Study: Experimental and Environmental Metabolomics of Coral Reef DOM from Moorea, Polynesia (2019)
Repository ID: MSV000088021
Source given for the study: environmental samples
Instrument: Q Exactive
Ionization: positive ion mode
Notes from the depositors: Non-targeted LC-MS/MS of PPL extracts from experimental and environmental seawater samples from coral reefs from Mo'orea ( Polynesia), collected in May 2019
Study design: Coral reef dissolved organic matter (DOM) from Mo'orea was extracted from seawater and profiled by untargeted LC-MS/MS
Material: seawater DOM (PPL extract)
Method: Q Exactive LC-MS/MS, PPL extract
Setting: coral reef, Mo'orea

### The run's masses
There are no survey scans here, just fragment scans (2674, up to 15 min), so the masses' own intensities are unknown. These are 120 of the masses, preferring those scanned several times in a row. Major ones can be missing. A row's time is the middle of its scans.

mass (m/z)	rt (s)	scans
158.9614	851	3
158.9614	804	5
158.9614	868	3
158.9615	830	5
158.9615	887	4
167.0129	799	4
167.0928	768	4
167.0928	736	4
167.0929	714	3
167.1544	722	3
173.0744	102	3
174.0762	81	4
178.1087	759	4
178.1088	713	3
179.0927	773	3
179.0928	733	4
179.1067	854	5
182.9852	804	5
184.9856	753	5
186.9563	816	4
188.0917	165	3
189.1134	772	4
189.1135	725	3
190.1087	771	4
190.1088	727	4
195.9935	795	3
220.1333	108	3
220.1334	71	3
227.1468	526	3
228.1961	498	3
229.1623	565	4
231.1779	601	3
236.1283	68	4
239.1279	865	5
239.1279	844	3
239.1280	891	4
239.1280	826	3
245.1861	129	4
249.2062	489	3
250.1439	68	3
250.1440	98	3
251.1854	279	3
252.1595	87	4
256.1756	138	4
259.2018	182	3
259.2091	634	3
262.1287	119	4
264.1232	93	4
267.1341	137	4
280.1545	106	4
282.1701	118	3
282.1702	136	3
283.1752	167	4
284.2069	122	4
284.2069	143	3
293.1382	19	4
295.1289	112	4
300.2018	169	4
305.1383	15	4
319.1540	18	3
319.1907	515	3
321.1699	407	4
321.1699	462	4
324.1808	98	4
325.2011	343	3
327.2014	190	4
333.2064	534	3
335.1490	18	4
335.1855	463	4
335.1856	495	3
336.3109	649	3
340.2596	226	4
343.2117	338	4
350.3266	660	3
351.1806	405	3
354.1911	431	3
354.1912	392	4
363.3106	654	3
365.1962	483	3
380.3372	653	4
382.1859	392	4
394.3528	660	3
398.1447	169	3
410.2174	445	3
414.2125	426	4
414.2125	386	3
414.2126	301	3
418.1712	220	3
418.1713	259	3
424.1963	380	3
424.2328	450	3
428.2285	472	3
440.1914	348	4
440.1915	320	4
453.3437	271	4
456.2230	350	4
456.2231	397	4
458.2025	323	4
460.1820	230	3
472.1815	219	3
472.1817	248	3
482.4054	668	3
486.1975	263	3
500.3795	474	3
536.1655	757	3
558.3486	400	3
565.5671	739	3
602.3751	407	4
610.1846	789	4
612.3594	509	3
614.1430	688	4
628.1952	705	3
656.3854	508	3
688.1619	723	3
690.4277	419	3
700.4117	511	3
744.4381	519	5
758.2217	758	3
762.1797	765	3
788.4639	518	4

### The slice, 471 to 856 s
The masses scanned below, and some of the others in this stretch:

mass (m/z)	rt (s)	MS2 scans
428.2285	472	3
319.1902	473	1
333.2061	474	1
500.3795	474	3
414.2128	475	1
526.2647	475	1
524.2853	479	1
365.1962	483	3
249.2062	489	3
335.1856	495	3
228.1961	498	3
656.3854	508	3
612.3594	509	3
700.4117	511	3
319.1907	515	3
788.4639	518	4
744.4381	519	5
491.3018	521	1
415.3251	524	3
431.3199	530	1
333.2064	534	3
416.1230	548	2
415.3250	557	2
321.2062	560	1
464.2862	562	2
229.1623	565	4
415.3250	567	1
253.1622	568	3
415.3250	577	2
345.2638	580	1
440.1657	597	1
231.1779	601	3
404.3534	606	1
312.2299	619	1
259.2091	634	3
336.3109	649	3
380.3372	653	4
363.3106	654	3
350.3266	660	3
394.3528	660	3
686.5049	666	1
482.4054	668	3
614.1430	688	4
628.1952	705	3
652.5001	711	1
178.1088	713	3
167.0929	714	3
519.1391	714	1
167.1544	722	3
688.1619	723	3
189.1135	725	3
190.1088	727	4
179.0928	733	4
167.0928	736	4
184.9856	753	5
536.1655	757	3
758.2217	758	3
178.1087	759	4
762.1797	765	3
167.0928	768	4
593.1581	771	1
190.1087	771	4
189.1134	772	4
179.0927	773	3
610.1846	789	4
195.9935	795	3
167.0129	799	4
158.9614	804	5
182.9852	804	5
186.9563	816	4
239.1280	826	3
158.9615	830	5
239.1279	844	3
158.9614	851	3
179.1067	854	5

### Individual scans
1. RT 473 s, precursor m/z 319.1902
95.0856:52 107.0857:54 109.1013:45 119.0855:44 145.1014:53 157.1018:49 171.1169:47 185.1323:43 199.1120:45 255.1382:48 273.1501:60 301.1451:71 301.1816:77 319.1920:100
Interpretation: Ion formula C19H27O4+; adduct and structure open.
Peak formulas, by exact mass:
319.1920: C19H27O4+ (precursor)
255.1382: C17H19O2+
199.1120: C14H15O+
185.1323: C14H17+
171.1169: C13H15+
157.1018: C12H13+
145.1014: C11H13+
119.0855: C9H11+
109.1013: C8H13+
107.0857: C8H11+
95.0856: C7H11+

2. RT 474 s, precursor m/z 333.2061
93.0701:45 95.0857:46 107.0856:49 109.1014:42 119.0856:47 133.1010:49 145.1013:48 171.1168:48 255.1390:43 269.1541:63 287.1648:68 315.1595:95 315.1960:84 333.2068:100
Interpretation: Ion formula C20H29O4+; adduct and structure open.
Peak formulas, by exact mass:
333.2068: C20H29O4+ (precursor)
315.1960: C20H27O3+
287.1648: C18H23O3+
269.1541: C18H21O2+
255.1390: C17H19O2+
171.1168: C13H15+
145.1013: C11H13+
133.1010: C10H13+
119.0856: C9H11+
109.1014: C8H13+
107.0856: C8H11+
95.0857: C7H11+
93.0701: C7H9+

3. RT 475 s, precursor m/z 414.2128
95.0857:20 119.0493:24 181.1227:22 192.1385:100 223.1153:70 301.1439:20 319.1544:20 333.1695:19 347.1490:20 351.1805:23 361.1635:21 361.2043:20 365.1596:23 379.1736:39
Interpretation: Ion formula probably C20H32NO8+.
Peak formulas, by exact mass:
365.1596: C19H25O7+
351.1805: C19H27O6+
347.1490: C19H23O6+
333.1695: C19H25O5+
319.1544: C18H23O5+
301.1439: C18H21O4+
192.1385: C12H18NO+
181.1227: C11H17O2+
119.0493: C8H7O+
95.0857: C7H11+

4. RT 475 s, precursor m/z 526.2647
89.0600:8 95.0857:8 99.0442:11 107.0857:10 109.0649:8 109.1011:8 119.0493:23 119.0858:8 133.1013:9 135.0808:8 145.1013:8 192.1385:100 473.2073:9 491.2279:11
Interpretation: Ion formula probably C26H40NO10+.
Peak formulas, by exact mass:
491.2279: C26H35O9+
192.1385: C12H18NO+
145.1013: C11H13+
135.0808: C9H11O+
133.1013: C10H13+
119.0858: C9H11+
119.0493: C8H7O+
109.1011: C8H13+
109.0649: C7H9O+
107.0857: C8H11+
99.0442: C5H7O2+
95.0857: C7H11+
89.0600: C4H9O2+

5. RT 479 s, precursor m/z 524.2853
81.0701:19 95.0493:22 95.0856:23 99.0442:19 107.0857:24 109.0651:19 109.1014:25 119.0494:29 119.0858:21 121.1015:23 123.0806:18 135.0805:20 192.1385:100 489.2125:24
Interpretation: Ion formula probably C27H42NO9+.
Peak formulas, by exact mass:
192.1385: C12H18NO+
135.0805: C9H11O+
123.0806: C8H11O+
121.1015: C9H13+
119.0858: C9H11+
119.0494: C8H7O+
109.1014: C8H13+
109.0651: C7H9O+
107.0857: C8H11+
99.0442: C5H7O2+
95.0856: C7H11+
95.0493: C6H7O+
81.0701: C6H9+

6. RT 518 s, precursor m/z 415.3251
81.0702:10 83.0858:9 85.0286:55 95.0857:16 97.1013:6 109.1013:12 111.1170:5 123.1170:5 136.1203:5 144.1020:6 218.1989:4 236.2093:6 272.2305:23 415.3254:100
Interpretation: By mass alone: 144.1020 C7H14NO2+, 123.1170 C9H15+, 111.1170 C8H15+, 109.1013 C8H13+, 97.1013 C7H13+, 95.0857 C7H11+, 85.0286 C4H5O2+, 83.0858 C6H11+, 81.0702 C6H9+.

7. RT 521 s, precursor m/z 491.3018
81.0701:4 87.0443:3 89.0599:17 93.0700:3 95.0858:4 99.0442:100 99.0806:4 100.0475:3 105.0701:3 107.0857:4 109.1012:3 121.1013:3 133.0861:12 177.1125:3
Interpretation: By mass alone: 133.0861 C6H13O3+, 99.0442 C5H7O2+, 89.0599 C4H9O2+. Formula candidates: C28H43O7+, score 0.26.

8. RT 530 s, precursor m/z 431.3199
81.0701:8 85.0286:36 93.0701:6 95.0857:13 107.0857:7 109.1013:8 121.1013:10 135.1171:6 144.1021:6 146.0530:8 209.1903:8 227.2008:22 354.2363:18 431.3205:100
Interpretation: By mass alone: 144.1021 C7H14NO2+, 135.1171 C10H15+, 121.1013 C9H13+, 109.1013 C8H13+, 107.0857 C8H11+, 95.0857 C7H11+, 93.0701 C7H9+, 85.0286 C4H5O2+, 81.0701 C6H9+.

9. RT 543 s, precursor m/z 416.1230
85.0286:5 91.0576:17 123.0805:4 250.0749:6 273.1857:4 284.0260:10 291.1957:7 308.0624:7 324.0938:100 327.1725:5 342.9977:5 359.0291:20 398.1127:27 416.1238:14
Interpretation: Neutral losses: H2O to 398.1127. By mass alone: 85.0286 C4H5O2+.

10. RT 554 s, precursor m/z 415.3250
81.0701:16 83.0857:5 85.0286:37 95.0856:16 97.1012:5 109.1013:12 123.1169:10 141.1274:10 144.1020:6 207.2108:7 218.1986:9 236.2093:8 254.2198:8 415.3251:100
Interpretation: By mass alone: 144.1020 C7H14NO2+, 141.1274 C9H17O+, 123.1169 C9H15+, 109.1013 C8H13+, 97.1012 C7H13+, 95.0856 C7H11+, 85.0286 C4H5O2+, 83.0857 C6H11+, 81.0701 C6H9+.

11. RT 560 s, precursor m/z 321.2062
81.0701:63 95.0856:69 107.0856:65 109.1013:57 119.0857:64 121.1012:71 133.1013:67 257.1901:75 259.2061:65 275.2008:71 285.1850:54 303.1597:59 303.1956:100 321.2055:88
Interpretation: Ion formula C19H29O4+; adduct and structure open. This scan alone may not settle the call.
Peak formulas, by exact mass:
321.2055: C19H29O4+ (precursor)
303.1956: C19H27O3+
285.1850: C19H25O2+
275.2008: C18H27O2+
259.2061: C18H27O+
257.1901: C18H25O+
133.1013: C10H13+
121.1012: C9H13+
119.0857: C9H11+
109.1013: C8H13+
107.0856: C8H11+
95.0856: C7H11+
81.0701: C6H9+

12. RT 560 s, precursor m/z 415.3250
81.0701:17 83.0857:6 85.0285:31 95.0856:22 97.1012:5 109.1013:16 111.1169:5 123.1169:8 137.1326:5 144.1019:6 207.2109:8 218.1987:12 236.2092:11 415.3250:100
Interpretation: By mass alone: 144.1019 C7H14NO2+, 137.1326 C10H17+, 123.1169 C9H15+, 111.1169 C8H15+, 109.1013 C8H13+, 97.1012 C7H13+, 95.0856 C7H11+, 85.0285 C4H5O2+, 83.0857 C6H11+, 81.0701 C6H9+.

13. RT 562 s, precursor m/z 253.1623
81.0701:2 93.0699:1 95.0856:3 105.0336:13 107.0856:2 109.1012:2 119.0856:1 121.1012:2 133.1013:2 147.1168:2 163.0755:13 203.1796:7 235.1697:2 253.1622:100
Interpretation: By mass alone: 147.1168 C11H15+, 133.1013 C10H13+, 121.1012 C9H13+, 119.0856 C9H11+, 109.1012 C8H13+, 107.0856 C8H11+, 95.0856 C7H11+, 93.0699 C7H9+, 81.0701 C6H9+.

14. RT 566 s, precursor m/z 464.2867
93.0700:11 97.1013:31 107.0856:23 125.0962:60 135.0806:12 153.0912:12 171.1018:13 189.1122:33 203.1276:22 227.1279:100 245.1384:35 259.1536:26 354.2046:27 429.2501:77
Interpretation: Neutral losses: H2O + NH3 to 429.2501. By mass alone: 171.1018 C9H15O3+, 153.0912 C9H13O2+, 135.0806 C9H11O+, 125.0962 C8H13O+, 107.0856 C8H11+, 97.1013 C7H13+, 93.0700 C7H9+. Formula candidates: C22H42NO9+, score 0.38. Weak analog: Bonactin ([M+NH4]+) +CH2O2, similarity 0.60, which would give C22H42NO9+.

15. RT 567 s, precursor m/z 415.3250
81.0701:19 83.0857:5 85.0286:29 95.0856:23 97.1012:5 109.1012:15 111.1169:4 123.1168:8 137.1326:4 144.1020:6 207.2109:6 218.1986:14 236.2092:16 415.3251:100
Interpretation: By mass alone: 144.1020 C7H14NO2+, 137.1326 C10H17+, 123.1168 C9H15+, 111.1169 C8H15+, 109.1012 C8H13+, 97.1012 C7H13+, 95.0856 C7H11+, 85.0286 C4H5O2+, 83.0857 C6H11+, 81.0701 C6H9+.

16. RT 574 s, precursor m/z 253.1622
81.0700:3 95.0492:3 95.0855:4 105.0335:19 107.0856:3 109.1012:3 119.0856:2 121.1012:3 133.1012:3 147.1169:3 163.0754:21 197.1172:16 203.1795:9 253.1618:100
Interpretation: By mass alone: 147.1169 C11H15+, 133.1012 C10H13+, 121.1012 C9H13+, 119.0856 C9H11+, 109.1012 C8H13+, 107.0856 C8H11+, 95.0855 C7H11+, 95.0492 C6H7O+, 81.0700 C6H9+.

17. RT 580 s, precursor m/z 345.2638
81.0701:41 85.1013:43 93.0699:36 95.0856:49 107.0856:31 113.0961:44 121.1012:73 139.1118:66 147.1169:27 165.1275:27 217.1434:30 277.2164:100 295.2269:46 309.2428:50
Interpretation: A weak lead: FA 18:1;O3 methyl ester, C19H36O5, [M+H]+.
Peak formulas, by exact mass:
309.2428: C19H33O3+
295.2269: C18H31O3+
277.2164: C18H29O2+
217.1434: C11H21O4+
165.1275: C11H17O+
147.1169: C11H15+
139.1118: C9H15O+
121.1012: C9H13+
113.0961: C7H13O+
107.0856: C8H11+
95.0856: C7H11+
93.0699: C7H9+
85.1013: C6H13+
81.0701: C6H9+

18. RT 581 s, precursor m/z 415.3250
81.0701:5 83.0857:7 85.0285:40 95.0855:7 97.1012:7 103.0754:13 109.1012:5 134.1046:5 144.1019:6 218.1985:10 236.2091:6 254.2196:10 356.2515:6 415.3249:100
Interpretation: Neutral losses: C3H9N to 356.2515. By mass alone: 144.1019 C7H14NO2+, 109.1012 C8H13+, 103.0754 C5H11O2+, 97.1012 C7H13+, 95.0855 C7H11+, 85.0285 C4H5O2+, 83.0857 C6H11+, 81.0701 C6H9+.

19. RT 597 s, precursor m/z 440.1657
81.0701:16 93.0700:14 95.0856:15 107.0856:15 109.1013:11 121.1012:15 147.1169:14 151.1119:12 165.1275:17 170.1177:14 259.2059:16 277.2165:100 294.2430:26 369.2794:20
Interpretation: Ion formula probably C22H31ClNO4S+.
Peak formulas, by exact mass:
277.2165: C18H29O2+
259.2059: C18H27O+
170.1177: C9H16NO2+
165.1275: C11H17O+
151.1119: C10H15O+
147.1169: C11H15+
121.1012: C9H13+
109.1013: C8H13+
107.0856: C8H11+
95.0856: C7H11+
93.0700: C7H9+
81.0701: C6H9+
Chance of each structure for C22H30ClNO4S [M+H]+:
Cc1cc(Cl)ccc1S(=O)(=O)NCC1C2CCC(CC2)C1C=CCCCC(=O)O 12%
not listed 88%

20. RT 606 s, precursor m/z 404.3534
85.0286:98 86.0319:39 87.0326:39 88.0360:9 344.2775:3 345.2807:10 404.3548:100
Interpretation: Neutral losses: C3H9N to 345.2807. By mass alone: 85.0286 C4H5O2+.

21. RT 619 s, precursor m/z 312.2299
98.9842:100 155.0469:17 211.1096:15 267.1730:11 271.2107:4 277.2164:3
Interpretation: C14H35NO4P+; most likely C14H31O4P as [M+NH4]+. No structure assigned.
Peak formulas, by exact mass:
267.1730: C12H28O4P+
211.1096: C8H20O4P+
155.0469: C4H12O4P+
98.9842: H4O4P+
Chance of each structure for C14H31O4P [M+NH4]+:
dibutyl hexyl phosphate, CCCCCCOP(=O)(OCCCC)OCCCC 11%
butyl ethyl octyl phosphate, CCCCCCCCOP(=O)(OCC)OCCCC 4%
not listed 85%

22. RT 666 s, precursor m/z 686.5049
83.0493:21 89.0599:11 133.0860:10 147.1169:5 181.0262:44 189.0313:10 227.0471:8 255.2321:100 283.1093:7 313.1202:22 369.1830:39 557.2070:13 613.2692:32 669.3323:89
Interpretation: C34H72NO12+; most likely C34H68O12 as [M+NH4]+. No structure assigned.

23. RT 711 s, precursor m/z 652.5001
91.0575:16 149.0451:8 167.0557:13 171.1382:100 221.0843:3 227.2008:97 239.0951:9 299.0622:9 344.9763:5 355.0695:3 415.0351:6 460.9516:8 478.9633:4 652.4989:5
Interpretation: By mass alone: 171.1382 C10H19O2+. Formula candidates: C34H70NO10+, score 0.40.

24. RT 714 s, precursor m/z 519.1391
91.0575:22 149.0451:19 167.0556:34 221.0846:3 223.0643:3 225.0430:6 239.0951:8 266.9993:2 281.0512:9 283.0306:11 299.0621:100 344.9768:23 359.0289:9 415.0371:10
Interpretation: Reads as siloxane background ion.

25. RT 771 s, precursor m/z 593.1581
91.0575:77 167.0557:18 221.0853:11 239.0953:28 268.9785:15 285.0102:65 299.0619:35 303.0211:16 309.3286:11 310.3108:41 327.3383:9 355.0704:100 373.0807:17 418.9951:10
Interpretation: Reads as siloxane background ion.

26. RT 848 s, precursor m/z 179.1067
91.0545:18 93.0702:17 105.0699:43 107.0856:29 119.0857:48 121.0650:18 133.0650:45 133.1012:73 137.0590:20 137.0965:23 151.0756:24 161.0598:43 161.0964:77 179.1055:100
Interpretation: C11H15O2+; most likely C11H14O2 as [M+H]+. No structure assigned.
Peak formulas, by exact mass:
179.1055: C11H15O2+ (precursor)
161.0964: C11H13O+
151.0756: C9H11O2+
137.0965: C9H13O+
137.0590: C8H9O2+
133.1012: C10H13+
133.0650: C9H9O+
121.0650: C8H9O+
119.0857: C9H11+
107.0856: C8H11+
105.0699: C8H9+
93.0702: C7H9+
91.0545: C7H7+
Chance of each structure:
Loliolide, CC1(C)CC(O)CC2(C)OC(=O)C=C12 as [M+H-H2O]+ 19%
4a,7-dimethyl-6,8a-dihydro-5H-chromen-2-one, CC1=CC2OC(=O)C=CC2(C)CC1 as [M+H]+ 4%
not listed 77%

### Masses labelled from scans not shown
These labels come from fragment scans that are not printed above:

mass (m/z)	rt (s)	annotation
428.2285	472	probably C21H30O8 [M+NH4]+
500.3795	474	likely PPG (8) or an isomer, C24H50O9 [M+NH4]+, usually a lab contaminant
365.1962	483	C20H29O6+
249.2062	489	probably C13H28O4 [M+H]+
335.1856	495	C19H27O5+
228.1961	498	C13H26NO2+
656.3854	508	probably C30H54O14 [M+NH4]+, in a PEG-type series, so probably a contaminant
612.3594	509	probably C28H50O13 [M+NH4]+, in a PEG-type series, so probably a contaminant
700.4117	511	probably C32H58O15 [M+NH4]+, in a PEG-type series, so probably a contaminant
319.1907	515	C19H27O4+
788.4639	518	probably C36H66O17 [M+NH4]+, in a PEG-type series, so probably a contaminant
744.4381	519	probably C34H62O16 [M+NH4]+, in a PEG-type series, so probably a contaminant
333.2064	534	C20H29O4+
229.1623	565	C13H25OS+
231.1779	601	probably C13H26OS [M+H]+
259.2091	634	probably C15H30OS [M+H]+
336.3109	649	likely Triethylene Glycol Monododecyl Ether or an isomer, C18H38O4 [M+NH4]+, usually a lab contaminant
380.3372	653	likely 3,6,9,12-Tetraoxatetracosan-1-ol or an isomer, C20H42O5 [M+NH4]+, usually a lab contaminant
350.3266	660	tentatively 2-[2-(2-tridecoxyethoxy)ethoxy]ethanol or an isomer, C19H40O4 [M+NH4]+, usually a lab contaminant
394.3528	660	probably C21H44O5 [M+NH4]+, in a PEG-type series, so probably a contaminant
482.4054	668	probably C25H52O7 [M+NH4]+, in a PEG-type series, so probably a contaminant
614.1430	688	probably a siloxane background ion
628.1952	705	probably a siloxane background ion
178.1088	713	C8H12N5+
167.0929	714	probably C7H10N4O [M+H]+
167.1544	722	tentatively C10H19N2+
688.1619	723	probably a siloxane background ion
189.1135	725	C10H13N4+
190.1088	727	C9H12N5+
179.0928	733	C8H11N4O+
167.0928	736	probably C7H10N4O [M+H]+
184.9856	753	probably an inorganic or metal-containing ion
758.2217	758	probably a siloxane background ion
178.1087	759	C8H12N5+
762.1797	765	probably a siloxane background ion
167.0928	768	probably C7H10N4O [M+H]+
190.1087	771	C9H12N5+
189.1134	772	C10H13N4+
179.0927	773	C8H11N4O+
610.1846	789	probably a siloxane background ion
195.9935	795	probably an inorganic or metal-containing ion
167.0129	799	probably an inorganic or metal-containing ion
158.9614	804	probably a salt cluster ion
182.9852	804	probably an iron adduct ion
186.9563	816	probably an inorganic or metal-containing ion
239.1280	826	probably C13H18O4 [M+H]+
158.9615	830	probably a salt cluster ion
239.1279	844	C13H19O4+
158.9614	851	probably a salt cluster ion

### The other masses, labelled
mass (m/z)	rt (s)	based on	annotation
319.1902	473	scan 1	C19H27O4+
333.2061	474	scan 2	C20H29O4+
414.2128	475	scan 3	tentatively C20H32NO8+
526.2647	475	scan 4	tentatively C26H40NO10+
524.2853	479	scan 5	tentatively C27H42NO9+
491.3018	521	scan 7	no label
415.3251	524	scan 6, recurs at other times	no label (perhaps background, or a peak's tail)
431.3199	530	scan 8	no label
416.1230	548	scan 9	no label
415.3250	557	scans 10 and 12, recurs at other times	no label (perhaps background, or a peak's tail)
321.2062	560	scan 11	probably C19H29O4+
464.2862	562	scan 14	no label
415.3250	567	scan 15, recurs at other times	no label (perhaps background, or a peak's tail)
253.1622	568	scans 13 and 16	no label
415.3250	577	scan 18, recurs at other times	no label (perhaps background, or a peak's tail)
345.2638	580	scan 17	tentatively FA 18:1;O3 methyl ester, C19H36O5 [M+H]+
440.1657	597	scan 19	tentatively C22H31ClNO4S+
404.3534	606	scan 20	no label
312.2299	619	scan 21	probably C14H31O4P [M+NH4]+
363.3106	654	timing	probably [M+H]+ of the molecule that gives 380.3372 (likely 3,6,9,12-Tetraoxatetracosan-1-ol or an isomer), usually a lab contaminant
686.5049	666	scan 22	probably C34H68O12 [M+NH4]+
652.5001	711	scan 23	no label
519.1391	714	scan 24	probably a siloxane background ion
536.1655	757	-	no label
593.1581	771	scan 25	probably a siloxane background ion
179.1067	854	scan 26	probably C11H14O2 [M+H]+

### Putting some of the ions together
- At 653 s, 2 masses probably come from one molecule, likely 3,6,9,12-Tetraoxatetracosan-1-ol or an isomer (C20H42O5), usually a lab contaminant: 380.3372 [M+NH4]+ and 363.3106 [M+H]+.